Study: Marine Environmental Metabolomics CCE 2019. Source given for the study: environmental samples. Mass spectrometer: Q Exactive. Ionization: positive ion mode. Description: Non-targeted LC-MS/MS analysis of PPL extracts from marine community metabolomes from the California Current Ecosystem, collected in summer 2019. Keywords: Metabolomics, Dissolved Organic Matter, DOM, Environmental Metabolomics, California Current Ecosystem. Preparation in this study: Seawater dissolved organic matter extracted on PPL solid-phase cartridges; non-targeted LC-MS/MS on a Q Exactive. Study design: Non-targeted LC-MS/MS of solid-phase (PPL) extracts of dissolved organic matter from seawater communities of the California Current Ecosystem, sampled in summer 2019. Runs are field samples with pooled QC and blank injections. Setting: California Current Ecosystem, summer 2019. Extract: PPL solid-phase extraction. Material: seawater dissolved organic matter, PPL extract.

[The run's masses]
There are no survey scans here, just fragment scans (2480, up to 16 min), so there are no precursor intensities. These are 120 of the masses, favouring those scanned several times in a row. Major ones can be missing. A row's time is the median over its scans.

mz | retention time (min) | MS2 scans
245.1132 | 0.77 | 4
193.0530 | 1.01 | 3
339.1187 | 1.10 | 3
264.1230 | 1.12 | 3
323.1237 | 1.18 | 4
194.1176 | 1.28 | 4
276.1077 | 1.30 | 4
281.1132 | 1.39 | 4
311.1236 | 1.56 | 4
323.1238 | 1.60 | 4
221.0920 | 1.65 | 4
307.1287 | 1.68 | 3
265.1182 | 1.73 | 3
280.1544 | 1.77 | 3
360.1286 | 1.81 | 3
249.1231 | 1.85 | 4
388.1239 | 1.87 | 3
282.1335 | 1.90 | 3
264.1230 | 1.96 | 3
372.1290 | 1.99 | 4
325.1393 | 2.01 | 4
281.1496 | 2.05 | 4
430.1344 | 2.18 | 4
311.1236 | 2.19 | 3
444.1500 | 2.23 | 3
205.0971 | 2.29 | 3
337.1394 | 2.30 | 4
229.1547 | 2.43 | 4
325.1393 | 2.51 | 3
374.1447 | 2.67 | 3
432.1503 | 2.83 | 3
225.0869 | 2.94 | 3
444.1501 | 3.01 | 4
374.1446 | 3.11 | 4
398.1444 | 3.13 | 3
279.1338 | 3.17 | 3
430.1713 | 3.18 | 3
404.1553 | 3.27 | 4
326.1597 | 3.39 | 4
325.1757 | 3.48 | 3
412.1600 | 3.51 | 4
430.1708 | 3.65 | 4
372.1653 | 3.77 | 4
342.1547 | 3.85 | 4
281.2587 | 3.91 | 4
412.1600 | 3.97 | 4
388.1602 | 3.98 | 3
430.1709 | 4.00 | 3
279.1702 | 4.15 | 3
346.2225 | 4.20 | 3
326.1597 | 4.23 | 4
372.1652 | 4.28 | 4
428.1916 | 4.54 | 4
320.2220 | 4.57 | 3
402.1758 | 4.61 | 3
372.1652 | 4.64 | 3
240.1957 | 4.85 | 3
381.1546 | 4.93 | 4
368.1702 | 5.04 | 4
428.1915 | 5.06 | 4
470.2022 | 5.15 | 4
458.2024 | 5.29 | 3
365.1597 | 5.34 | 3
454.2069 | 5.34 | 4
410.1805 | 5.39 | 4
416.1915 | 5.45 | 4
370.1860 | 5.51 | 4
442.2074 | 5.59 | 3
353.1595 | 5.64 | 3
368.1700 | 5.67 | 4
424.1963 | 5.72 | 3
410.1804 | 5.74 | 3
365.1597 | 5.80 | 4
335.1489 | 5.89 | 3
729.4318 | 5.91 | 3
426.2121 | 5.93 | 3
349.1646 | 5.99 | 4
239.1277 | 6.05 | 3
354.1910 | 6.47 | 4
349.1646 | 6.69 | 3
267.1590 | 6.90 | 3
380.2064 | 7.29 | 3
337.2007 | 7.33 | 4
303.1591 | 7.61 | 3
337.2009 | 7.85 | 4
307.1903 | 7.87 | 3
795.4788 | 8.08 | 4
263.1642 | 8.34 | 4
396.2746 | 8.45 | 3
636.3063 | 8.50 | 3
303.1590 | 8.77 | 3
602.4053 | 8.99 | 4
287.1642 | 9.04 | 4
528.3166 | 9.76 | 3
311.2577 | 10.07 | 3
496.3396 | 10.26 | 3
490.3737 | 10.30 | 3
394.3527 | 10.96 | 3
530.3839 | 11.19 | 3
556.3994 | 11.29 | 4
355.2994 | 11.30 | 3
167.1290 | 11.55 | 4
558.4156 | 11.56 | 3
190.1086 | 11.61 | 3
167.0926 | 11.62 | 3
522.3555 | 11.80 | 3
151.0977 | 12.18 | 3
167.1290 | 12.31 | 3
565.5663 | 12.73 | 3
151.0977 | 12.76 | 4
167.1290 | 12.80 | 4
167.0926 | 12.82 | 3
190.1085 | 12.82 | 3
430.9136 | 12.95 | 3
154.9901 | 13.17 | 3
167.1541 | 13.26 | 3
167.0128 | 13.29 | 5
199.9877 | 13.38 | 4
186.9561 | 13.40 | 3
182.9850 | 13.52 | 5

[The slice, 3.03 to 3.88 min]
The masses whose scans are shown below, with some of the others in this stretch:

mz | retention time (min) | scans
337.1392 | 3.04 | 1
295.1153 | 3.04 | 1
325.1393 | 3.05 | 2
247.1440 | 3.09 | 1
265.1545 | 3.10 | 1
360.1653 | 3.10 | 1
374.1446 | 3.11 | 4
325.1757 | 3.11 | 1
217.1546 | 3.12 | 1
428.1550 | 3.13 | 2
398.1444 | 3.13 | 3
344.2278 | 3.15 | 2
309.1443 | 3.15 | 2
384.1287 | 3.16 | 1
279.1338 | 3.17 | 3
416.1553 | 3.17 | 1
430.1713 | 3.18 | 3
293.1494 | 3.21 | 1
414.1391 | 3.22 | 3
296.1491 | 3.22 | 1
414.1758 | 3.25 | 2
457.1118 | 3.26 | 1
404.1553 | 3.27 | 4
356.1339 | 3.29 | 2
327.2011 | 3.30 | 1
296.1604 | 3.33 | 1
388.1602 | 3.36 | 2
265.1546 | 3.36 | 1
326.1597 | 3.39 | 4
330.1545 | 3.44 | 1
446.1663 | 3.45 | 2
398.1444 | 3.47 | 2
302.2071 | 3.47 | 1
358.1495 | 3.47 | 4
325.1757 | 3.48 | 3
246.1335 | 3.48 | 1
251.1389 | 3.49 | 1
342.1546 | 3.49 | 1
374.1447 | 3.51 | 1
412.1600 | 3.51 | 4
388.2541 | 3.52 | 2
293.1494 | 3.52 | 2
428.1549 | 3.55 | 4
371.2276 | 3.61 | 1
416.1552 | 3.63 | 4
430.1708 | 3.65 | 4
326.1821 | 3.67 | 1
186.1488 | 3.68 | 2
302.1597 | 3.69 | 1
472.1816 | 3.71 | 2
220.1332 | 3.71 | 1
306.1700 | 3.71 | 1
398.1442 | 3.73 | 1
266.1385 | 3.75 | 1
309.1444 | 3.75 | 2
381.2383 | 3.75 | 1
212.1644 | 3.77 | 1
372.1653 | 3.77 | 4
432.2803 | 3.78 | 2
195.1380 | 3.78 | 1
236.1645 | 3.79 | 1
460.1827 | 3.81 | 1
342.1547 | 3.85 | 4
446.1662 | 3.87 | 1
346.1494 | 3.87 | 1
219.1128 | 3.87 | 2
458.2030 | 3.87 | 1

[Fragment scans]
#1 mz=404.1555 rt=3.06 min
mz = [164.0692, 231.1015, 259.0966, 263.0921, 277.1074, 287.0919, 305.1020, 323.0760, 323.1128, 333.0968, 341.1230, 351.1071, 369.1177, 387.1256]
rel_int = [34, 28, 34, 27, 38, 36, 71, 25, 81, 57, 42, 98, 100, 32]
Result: Ion C17H26NO10+, likely [M+NH4]+ of C17H22O10; structure open. Estimated probability 0.98.
Fragment ions:
  m/z 333.0968 C17H17O7+
  m/z 323.1128 C16H19O7+
  m/z 305.1020 C16H17O6+
  m/z 287.0919 C16H15O5+
  m/z 277.1074 C15H17O5+
  m/z 263.0921 C14H15O5+
  m/z 259.0966 C15H15O4+
  m/z 231.1015 C14H15O3+

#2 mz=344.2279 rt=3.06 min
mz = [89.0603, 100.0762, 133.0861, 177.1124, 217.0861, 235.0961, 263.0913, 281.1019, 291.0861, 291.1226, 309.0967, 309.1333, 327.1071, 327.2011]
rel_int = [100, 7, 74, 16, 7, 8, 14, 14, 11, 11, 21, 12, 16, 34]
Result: [M+NH4]+ of C14H30O8; probably heptaethylene glycol, OCCOCCOCCOCCOCCOCCOCCO or a near isomer. Estimated probability 0.90.
Fragment ions:
  m/z 177.1124 C8H17O4+
  m/z 89.0603 C4H9O2+
Structure candidates for C14H30O8 [M+NH4]+, most likely first:
  heptaethylene glycol, OCCOCCOCCOCCOCCOCCOCCO 15%
  something else 85%

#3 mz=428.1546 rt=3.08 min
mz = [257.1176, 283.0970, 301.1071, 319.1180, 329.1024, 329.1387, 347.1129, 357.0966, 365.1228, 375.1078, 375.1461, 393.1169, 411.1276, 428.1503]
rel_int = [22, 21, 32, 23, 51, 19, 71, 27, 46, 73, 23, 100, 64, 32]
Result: Ion C19H26NO10+, likely [M+NH4]+ of C19H22O10; structure open. Estimated probability 0.90.
Fragment ions:
  m/z 375.1078 C19H19O8+
  m/z 347.1129 C18H19O7+
  m/z 329.1024 C18H17O6+
  m/z 319.1180 C17H19O6+
  m/z 301.1071 C17H17O5+
  m/z 283.0970 C17H15O4+
  m/z 257.1176 C16H17O3+

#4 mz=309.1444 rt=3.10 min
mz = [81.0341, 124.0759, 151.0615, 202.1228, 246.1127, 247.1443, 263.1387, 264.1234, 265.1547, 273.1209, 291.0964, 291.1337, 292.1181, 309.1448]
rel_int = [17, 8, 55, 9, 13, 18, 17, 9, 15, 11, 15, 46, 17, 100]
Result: Composition C15H21N2O5+; not identified further. This scan alone may not settle the call. Estimated probability 0.97.
Fragment ions:
  m/z 309.1448 precursor
  m/z 292.1181 C15H18NO5+
  m/z 265.1547 C14H21N2O3+
  m/z 264.1234 C14H18NO4+
  m/z 247.1443 C14H19N2O2+
  m/z 246.1127 C14H16NO3+
  m/z 202.1228 C13H16NO+
  m/z 124.0759 C7H10NO+
  m/z 81.0341 C5H5O+

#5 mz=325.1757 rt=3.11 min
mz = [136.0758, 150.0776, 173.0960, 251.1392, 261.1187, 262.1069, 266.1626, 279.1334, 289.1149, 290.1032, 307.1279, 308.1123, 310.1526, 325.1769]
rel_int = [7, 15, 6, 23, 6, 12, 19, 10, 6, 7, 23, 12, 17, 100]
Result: Probably not a sample metabolite as such: calcium adduct ion, CaC10H29N4O5+. Estimated probability 0.70.

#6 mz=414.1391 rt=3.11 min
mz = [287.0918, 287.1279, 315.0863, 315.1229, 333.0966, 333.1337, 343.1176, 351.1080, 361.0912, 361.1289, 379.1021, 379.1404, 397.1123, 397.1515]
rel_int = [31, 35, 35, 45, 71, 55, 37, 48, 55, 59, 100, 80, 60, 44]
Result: Ion C18H24NO10+, likely [M+NH4]+ of C18H20O10; structure open.

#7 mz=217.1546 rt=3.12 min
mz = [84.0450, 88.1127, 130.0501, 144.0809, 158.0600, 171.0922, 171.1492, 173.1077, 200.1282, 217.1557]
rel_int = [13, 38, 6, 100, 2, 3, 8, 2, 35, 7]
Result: Ion C10H21N2O3+, likely [M+H]+ of C10H20N2O3; structure open.

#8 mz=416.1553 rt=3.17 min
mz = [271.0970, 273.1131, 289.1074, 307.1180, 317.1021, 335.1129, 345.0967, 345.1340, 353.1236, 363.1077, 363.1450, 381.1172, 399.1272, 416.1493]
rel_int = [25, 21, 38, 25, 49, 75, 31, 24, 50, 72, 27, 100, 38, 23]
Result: Ion C18H26NO10+, likely [M+NH4]+ of C18H22O10; structure open. Estimated probability 0.99.
Fragment ions:
  m/z 363.1077 C18H19O8+
  m/z 353.1236 C17H21O8+
  m/z 335.1129 C17H19O7+
  m/z 317.1021 C17H17O6+
  m/z 307.1180 C16H19O6+
  m/z 289.1074 C16H17O5+
  m/z 273.1131 C16H17O4+
  m/z 271.0970 C16H15O4+

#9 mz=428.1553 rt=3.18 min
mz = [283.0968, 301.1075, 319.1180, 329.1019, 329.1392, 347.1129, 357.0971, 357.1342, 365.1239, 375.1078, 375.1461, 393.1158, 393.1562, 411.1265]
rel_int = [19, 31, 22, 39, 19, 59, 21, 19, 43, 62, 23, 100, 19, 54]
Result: Ion C19H26NO10+, likely [M+NH4]+ of C19H22O10; structure open. Estimated probability 0.90.
Fragment ions:
  m/z 375.1078 C19H19O8+
  m/z 365.1239 C18H21O8+
  m/z 357.0971 C19H17O7+
  m/z 347.1129 C18H19O7+
  m/z 329.1019 C18H17O6+
  m/z 319.1180 C17H19O6+
  m/z 301.1075 C17H17O5+
  m/z 283.0968 C17H15O4+

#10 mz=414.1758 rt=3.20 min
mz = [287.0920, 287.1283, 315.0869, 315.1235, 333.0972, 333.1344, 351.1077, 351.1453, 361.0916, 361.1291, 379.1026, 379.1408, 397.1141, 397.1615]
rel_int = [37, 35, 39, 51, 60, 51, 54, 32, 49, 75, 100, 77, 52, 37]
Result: Ion C19H28NO9+, likely [M+NH4]+ of C19H24O9; structure open. Estimated probability 0.96.
Fragment ions:
  m/z 379.1408 C19H23O8+
  m/z 361.1291 C19H21O7+
  m/z 351.1453 C18H23O7+
  m/z 351.1077 C17H19O8+
  m/z 333.1344 C18H21O6+
  m/z 333.0972 C17H17O7+
  m/z 315.1235 C18H19O5+
  m/z 315.0869 C17H15O6+
  m/z 287.1283 C17H19O4+
  m/z 287.0920 C16H15O5+

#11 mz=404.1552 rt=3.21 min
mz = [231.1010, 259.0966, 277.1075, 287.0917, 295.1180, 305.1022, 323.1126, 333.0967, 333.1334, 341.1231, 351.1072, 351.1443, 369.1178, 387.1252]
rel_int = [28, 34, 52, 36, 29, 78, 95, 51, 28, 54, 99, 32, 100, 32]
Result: Ion C17H26NO10+, likely [M+NH4]+ of C17H22O10; structure open. Estimated probability 0.98.
Fragment ions:
  m/z 341.1231 C16H21O8+
  m/z 323.1126 C16H19O7+
  m/z 305.1022 C16H17O6+
  m/z 295.1180 C15H19O6+
  m/z 287.0917 C16H15O5+
  m/z 277.1075 C15H17O5+
  m/z 259.0966 C15H15O4+

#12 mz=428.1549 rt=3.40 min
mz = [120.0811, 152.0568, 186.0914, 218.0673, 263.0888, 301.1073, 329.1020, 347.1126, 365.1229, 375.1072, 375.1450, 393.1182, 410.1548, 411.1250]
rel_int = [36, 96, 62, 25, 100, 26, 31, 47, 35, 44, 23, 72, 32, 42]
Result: Ion formula probably C19H26NO10+. Estimated probability 0.65.
Fragment ions:
  m/z 393.1182 C19H21O9+
  m/z 347.1126 C18H19O7+
  m/z 329.1020 C18H17O6+
  m/z 301.1073 C17H17O5+
  m/z 218.0673 C8H12NO6+
  m/z 186.0914 C12H12NO+
  m/z 152.0568 C4H10NO5+

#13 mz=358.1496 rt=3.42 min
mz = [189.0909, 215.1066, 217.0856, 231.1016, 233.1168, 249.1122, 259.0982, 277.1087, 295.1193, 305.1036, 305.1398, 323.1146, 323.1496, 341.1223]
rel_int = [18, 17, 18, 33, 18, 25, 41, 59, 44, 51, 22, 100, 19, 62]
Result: Ion C16H24NO8+, likely [M+NH4]+ of C16H20O8; structure open. Estimated probability 0.97.
Fragment ions:
  m/z 305.1036 C16H17O6+
  m/z 295.1193 C15H19O6+
  m/z 277.1087 C15H17O5+
  m/z 259.0982 C15H15O4+
  m/z 249.1122 C14H17O4+
  m/z 231.1016 C14H15O3+
  m/z 217.0856 C13H13O3+
  m/z 215.1066 C14H15O2+
  m/z 189.0909 C12H13O2+

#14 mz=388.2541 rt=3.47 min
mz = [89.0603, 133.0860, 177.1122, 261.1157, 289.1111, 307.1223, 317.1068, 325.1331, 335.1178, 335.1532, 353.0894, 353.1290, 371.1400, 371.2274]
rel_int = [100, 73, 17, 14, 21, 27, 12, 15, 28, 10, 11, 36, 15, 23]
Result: [M+NH4]+ of C16H34O9; best candidate, uncertain: Octaethylene glycol, OCCOCCOCCOCCOCCOCCOCCOCCO.

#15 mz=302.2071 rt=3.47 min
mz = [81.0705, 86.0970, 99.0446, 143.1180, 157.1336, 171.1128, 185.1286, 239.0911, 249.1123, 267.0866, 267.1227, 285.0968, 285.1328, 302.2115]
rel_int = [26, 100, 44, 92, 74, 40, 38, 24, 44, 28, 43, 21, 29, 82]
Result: Fragments with one fitting formula: 171.1128 C8H15N2O2+, 157.1336 C8H17N2O+, 143.1180 C7H15N2O+, 99.0446 C5H7O2+, 86.0970 C5H12N+, 81.0705 C6H9+. Possible markers: 86.0970 (leucine or isoleucine immonium). Formula candidates: C14H28N3O4+ 0.32. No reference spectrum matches.

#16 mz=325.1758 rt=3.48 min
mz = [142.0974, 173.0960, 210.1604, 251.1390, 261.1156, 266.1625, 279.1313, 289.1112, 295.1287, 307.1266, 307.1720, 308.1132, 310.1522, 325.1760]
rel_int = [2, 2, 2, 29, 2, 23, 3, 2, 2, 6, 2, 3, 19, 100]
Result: Ion formula probably C16H25N2O5+. Estimated probability 0.69.
Fragment ions:
  m/z 325.1760 precursor
  m/z 266.1625 C14H22N2O3+•
  m/z 251.1390 C13H19N2O3+
  m/z 173.0960 C12H13O+

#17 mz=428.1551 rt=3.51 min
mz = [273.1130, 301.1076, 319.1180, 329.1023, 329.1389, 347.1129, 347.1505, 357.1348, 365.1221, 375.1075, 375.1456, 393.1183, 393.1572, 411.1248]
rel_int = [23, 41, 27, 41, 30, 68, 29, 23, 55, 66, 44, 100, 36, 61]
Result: Ion C19H26NO10+, likely [M+NH4]+ of C19H22O10; structure open. Estimated probability 0.90.
Fragment ions:
  m/z 393.1183 C19H21O9+
  m/z 375.1075 C19H19O8+
  m/z 347.1129 C18H19O7+
  m/z 329.1023 C18H17O6+
  m/z 319.1180 C17H19O6+
  m/z 301.1076 C17H17O5+
  m/z 273.1130 C16H17O4+

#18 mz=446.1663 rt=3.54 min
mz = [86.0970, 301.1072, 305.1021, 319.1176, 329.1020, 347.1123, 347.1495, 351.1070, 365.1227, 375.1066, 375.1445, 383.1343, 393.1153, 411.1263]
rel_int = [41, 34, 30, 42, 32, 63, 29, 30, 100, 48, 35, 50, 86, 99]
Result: Composition C19H28NO11+; not identified further.

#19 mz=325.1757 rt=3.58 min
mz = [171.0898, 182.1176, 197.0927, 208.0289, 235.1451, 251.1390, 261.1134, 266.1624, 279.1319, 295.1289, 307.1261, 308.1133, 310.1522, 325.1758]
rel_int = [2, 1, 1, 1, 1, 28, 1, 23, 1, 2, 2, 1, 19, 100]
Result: Ion formula probably C16H25N2O5+. Estimated probability 0.69.
Fragment ions:
  m/z 325.1758 precursor
  m/z 310.1522 C15H22N2O5+•
  m/z 295.1289 C14H19N2O5+
  m/z 266.1624 C14H22N2O3+•
  m/z 251.1390 C13H19N2O3+
  m/z 197.0927 C9H13N2O3+
  m/z 182.1176 C10H16NO2+

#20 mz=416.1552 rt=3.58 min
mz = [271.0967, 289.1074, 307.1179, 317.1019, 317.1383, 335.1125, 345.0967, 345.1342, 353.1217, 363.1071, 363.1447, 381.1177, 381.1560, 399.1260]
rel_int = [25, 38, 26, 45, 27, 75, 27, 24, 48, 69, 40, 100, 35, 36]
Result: Ion C18H26NO10+, likely [M+NH4]+ of C18H22O10; structure open. Estimated probability 0.99.
Fragment ions:
  m/z 335.1125 C17H19O7+
  m/z 317.1019 C17H17O6+
  m/z 307.1179 C16H19O6+
  m/z 289.1074 C16H17O5+
  m/z 271.0967 C16H15O4+

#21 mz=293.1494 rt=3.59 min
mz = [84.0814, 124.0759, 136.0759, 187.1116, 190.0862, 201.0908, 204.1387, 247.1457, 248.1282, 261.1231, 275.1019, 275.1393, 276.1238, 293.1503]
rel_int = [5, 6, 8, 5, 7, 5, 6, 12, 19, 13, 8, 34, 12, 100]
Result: Ion C15H21N2O4+, likely [M+H]+ of C15H20N2O4; structure open. Estimated probability 0.75.
Fragment ions:
  m/z 293.1503 precursor
  m/z 276.1238 C15H18NO4+
  m/z 275.1393 C15H19N2O3+
  m/z 261.1231 C14H17N2O3+
  m/z 248.1282 C14H18NO3+
  m/z 247.1457 C14H19N2O2+
  m/z 204.1387 C13H18NO+
  m/z 201.0908 C13H13O2+
  m/z 190.0862 C11H12NO2+
  m/z 187.1116 C13H15O+
  m/z 136.0759 C8H10NO+
  m/z 124.0759 C7H10NO+
  m/z 84.0814 C5H10N+
Structure candidates for C15H20N2O4 [M+H]+, most likely first:
  Bripiodionen, CC(C)C1OC(=C2C(=O)C(CC(N)=O)N=C2O)C=CC1C 6%
  Epiderstatin, CC1CC(C)C(O)=NC1=CC(=O)CC1CC(=O)N=C(O)C1 5%
  something else 89%

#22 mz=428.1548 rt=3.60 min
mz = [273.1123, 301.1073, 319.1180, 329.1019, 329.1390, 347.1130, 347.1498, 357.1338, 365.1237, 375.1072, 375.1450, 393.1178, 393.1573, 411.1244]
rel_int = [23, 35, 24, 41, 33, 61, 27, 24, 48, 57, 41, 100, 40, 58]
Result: Ion C19H26NO10+, likely [M+NH4]+ of C19H22O10; structure open. Estimated probability 0.90.
Fragment ions:
  m/z 365.1237 C18H21O8+
  m/z 347.1130 C18H19O7+
  m/z 329.1019 C18H17O6+
  m/z 319.1180 C17H19O6+
  m/z 301.1073 C17H17O5+
  m/z 273.1123 C16H17O4+

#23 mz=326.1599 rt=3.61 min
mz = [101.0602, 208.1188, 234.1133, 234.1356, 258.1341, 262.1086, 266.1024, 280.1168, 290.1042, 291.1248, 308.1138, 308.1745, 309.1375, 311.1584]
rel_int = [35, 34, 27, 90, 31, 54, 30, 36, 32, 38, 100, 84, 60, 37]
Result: Ion formula probably C16H24NO6+. This scan alone may not settle the call.

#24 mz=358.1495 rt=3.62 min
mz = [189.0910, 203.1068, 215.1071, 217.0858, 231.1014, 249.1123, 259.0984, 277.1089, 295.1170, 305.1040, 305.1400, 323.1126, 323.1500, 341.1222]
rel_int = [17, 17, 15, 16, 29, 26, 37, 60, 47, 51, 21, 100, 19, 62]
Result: Ion C16H24NO8+, likely [M+NH4]+ of C16H20O8; structure open.

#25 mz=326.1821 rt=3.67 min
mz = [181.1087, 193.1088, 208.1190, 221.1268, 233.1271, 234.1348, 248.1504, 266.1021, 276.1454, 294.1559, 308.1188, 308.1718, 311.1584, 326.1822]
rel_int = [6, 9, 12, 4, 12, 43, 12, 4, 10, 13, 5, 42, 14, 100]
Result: Ion C14H24N5O4+, likely [M+H]+ of C14H23N5O4; structure open. Estimated probability 0.78.
Fragment ions:
  m/z 326.1822 precursor
  m/z 308.1718 C14H22N5O3+
  m/z 294.1559 C13H20N5O3+
  m/z 276.1454 C13H18N5O2+
  m/z 248.1504 C12H18N5O+
  m/z 234.1348 C11H16N5O+
  m/z 233.1271 C11H15N5O+•
  m/z 221.1268 C10H15N5O+•
  m/z 208.1190 C9H14N5O+
  m/z 193.1088 C9H13N4O+
  m/z 181.1087 C8H13N4O+

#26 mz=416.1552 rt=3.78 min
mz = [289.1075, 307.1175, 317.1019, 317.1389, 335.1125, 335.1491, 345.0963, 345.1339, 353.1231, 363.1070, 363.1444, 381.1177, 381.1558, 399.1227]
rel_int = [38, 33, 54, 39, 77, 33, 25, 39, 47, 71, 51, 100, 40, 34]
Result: Ion C18H26NO10+, likely [M+NH4]+ of C18H22O10; structure open. Estimated probability 0.98.
Fragment ions:
  m/z 353.1231 C17H21O8+
  m/z 335.1125 C17H19O7+
  m/z 317.1019 C17H17O6+
  m/z 289.1075 C16H17O5+

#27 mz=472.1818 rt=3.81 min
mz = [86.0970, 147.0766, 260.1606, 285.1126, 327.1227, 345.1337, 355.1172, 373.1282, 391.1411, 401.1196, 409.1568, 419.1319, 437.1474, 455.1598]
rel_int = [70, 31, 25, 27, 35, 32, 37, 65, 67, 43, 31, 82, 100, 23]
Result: Composition C21H30NO11+; not identified further.

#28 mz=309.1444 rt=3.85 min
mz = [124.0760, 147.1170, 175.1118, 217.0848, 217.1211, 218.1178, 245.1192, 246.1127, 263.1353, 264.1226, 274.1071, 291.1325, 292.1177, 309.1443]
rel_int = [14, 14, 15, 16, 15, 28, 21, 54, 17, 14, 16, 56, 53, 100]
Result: Composition C15H21N2O5+; not identified further. Estimated probability 0.99.
Fragment ions:
  m/z 309.1443 precursor
  m/z 274.1071 C15H16NO4+
  m/z 246.1127 C14H16NO3+
  m/z 218.1178 C13H16NO2+
  m/z 175.1118 C12H15O+
  m/z 147.1170 C11H15+
  m/z 124.0760 C7H10NO+

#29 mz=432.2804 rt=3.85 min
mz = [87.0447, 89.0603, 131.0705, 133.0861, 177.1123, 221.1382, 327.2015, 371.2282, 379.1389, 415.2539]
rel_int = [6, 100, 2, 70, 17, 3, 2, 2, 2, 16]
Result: Likely Nonaethylene glycol, OCCOCCOCCOCCOCCOCCOCCOCCOCCO (C18H38O10, [M+NH4]+). Estimated probability 0.88.
Fragment ions:
  m/z 415.2539 C18H39O10+
  m/z 177.1123 C8H17O4+ (*CCOCCOCCOCCO)
  m/z 89.0603 C4H9O2+ (*CCOCCO)
  m/z 87.0447 C4H7O2+
Structure candidates for C18H38O10 [M+NH4]+, most likely first:
  Nonaethylene glycol, OCCOCCOCCOCCOCCOCCOCCOCCOCCO 88%
  something else 12%

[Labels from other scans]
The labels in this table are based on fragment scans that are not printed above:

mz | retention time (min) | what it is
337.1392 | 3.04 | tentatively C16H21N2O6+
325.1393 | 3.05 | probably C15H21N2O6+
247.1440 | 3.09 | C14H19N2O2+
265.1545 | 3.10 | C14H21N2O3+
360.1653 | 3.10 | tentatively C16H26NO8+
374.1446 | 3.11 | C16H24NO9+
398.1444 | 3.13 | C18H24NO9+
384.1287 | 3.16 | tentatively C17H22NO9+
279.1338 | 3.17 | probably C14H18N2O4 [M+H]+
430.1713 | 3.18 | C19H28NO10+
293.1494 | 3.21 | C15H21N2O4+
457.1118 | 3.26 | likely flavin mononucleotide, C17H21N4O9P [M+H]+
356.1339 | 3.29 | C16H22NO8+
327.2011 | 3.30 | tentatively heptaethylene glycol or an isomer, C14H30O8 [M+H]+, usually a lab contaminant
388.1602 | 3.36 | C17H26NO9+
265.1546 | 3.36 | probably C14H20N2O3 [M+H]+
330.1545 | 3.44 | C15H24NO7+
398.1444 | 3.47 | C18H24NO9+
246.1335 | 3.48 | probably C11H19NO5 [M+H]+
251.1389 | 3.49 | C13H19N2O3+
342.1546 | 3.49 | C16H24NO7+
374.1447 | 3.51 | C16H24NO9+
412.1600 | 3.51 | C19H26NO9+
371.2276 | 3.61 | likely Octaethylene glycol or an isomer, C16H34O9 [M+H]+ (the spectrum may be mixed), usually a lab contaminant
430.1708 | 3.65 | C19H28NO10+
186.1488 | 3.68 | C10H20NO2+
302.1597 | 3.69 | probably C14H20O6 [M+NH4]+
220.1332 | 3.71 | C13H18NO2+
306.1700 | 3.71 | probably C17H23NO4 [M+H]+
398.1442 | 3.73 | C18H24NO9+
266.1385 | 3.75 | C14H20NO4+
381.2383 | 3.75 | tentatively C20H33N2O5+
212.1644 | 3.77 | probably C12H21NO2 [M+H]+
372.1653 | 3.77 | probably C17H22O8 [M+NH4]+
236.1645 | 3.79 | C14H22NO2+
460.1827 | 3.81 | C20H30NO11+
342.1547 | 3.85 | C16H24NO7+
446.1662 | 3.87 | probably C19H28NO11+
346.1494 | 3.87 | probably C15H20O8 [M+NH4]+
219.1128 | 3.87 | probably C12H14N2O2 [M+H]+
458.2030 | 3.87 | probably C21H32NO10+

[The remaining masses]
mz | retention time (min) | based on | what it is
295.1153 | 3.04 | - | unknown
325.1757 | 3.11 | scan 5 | probably a calcium adduct ion
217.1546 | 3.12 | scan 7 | probably C10H20N2O3 [M+H]+
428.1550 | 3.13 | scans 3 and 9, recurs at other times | probably C19H22O10 [M+NH4]+ (perhaps background, or a peak's tail)
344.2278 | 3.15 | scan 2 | likely heptaethylene glycol or an isomer, C14H30O8 [M+NH4]+, usually a lab contaminant
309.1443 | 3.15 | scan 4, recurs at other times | probably C15H21N2O5+ (perhaps background, or a peak's tail)
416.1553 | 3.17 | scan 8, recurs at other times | probably C18H22O10 [M+NH4]+ (perhaps background, or a peak's tail)
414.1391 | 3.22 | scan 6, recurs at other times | probably C18H20O10 [M+NH4]+ (perhaps background, or a peak's tail)
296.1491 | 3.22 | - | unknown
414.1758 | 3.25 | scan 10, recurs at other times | probably C19H24O9 [M+NH4]+ (perhaps background, or a peak's tail)
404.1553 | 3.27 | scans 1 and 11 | probably C17H22O10 [M+NH4]+
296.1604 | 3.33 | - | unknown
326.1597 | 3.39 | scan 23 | tentatively C16H24NO6+
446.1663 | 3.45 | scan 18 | probably C19H28NO11+
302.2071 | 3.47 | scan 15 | unknown
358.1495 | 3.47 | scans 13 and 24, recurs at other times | probably C16H20O8 [M+NH4]+ (perhaps background, or a peak's tail)
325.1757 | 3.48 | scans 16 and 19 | tentatively C16H25N2O5+
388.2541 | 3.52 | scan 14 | tentatively Octaethylene glycol, C16H34O9 [M+NH4]+, usually a lab contaminant
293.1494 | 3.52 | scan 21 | probably C15H20N2O4 [M+H]+
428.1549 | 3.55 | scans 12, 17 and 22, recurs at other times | probably C19H22O10 [M+NH4]+ (perhaps background, or a peak's tail)
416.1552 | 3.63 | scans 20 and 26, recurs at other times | probably C18H22O10 [M+NH4]+ (perhaps background, or a peak's tail)
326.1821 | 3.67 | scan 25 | probably C14H23N5O4 [M+H]+
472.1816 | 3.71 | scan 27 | probably C21H30NO11+
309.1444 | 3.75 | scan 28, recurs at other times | C15H21N2O5+ (perhaps background, or a peak's tail)
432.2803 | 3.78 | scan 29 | likely Nonaethylene glycol, C18H38O10 [M+NH4]+, usually a lab contaminant
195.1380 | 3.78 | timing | probably [M+H-NH3]+ of the molecule that gives 212.1644 (C12H21NO2)

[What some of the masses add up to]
- At 3.77 min, 2 masses probably come from one molecule, C12H21NO2: 212.1644 [M+H]+ and 195.1380 [M+H-NH3]+.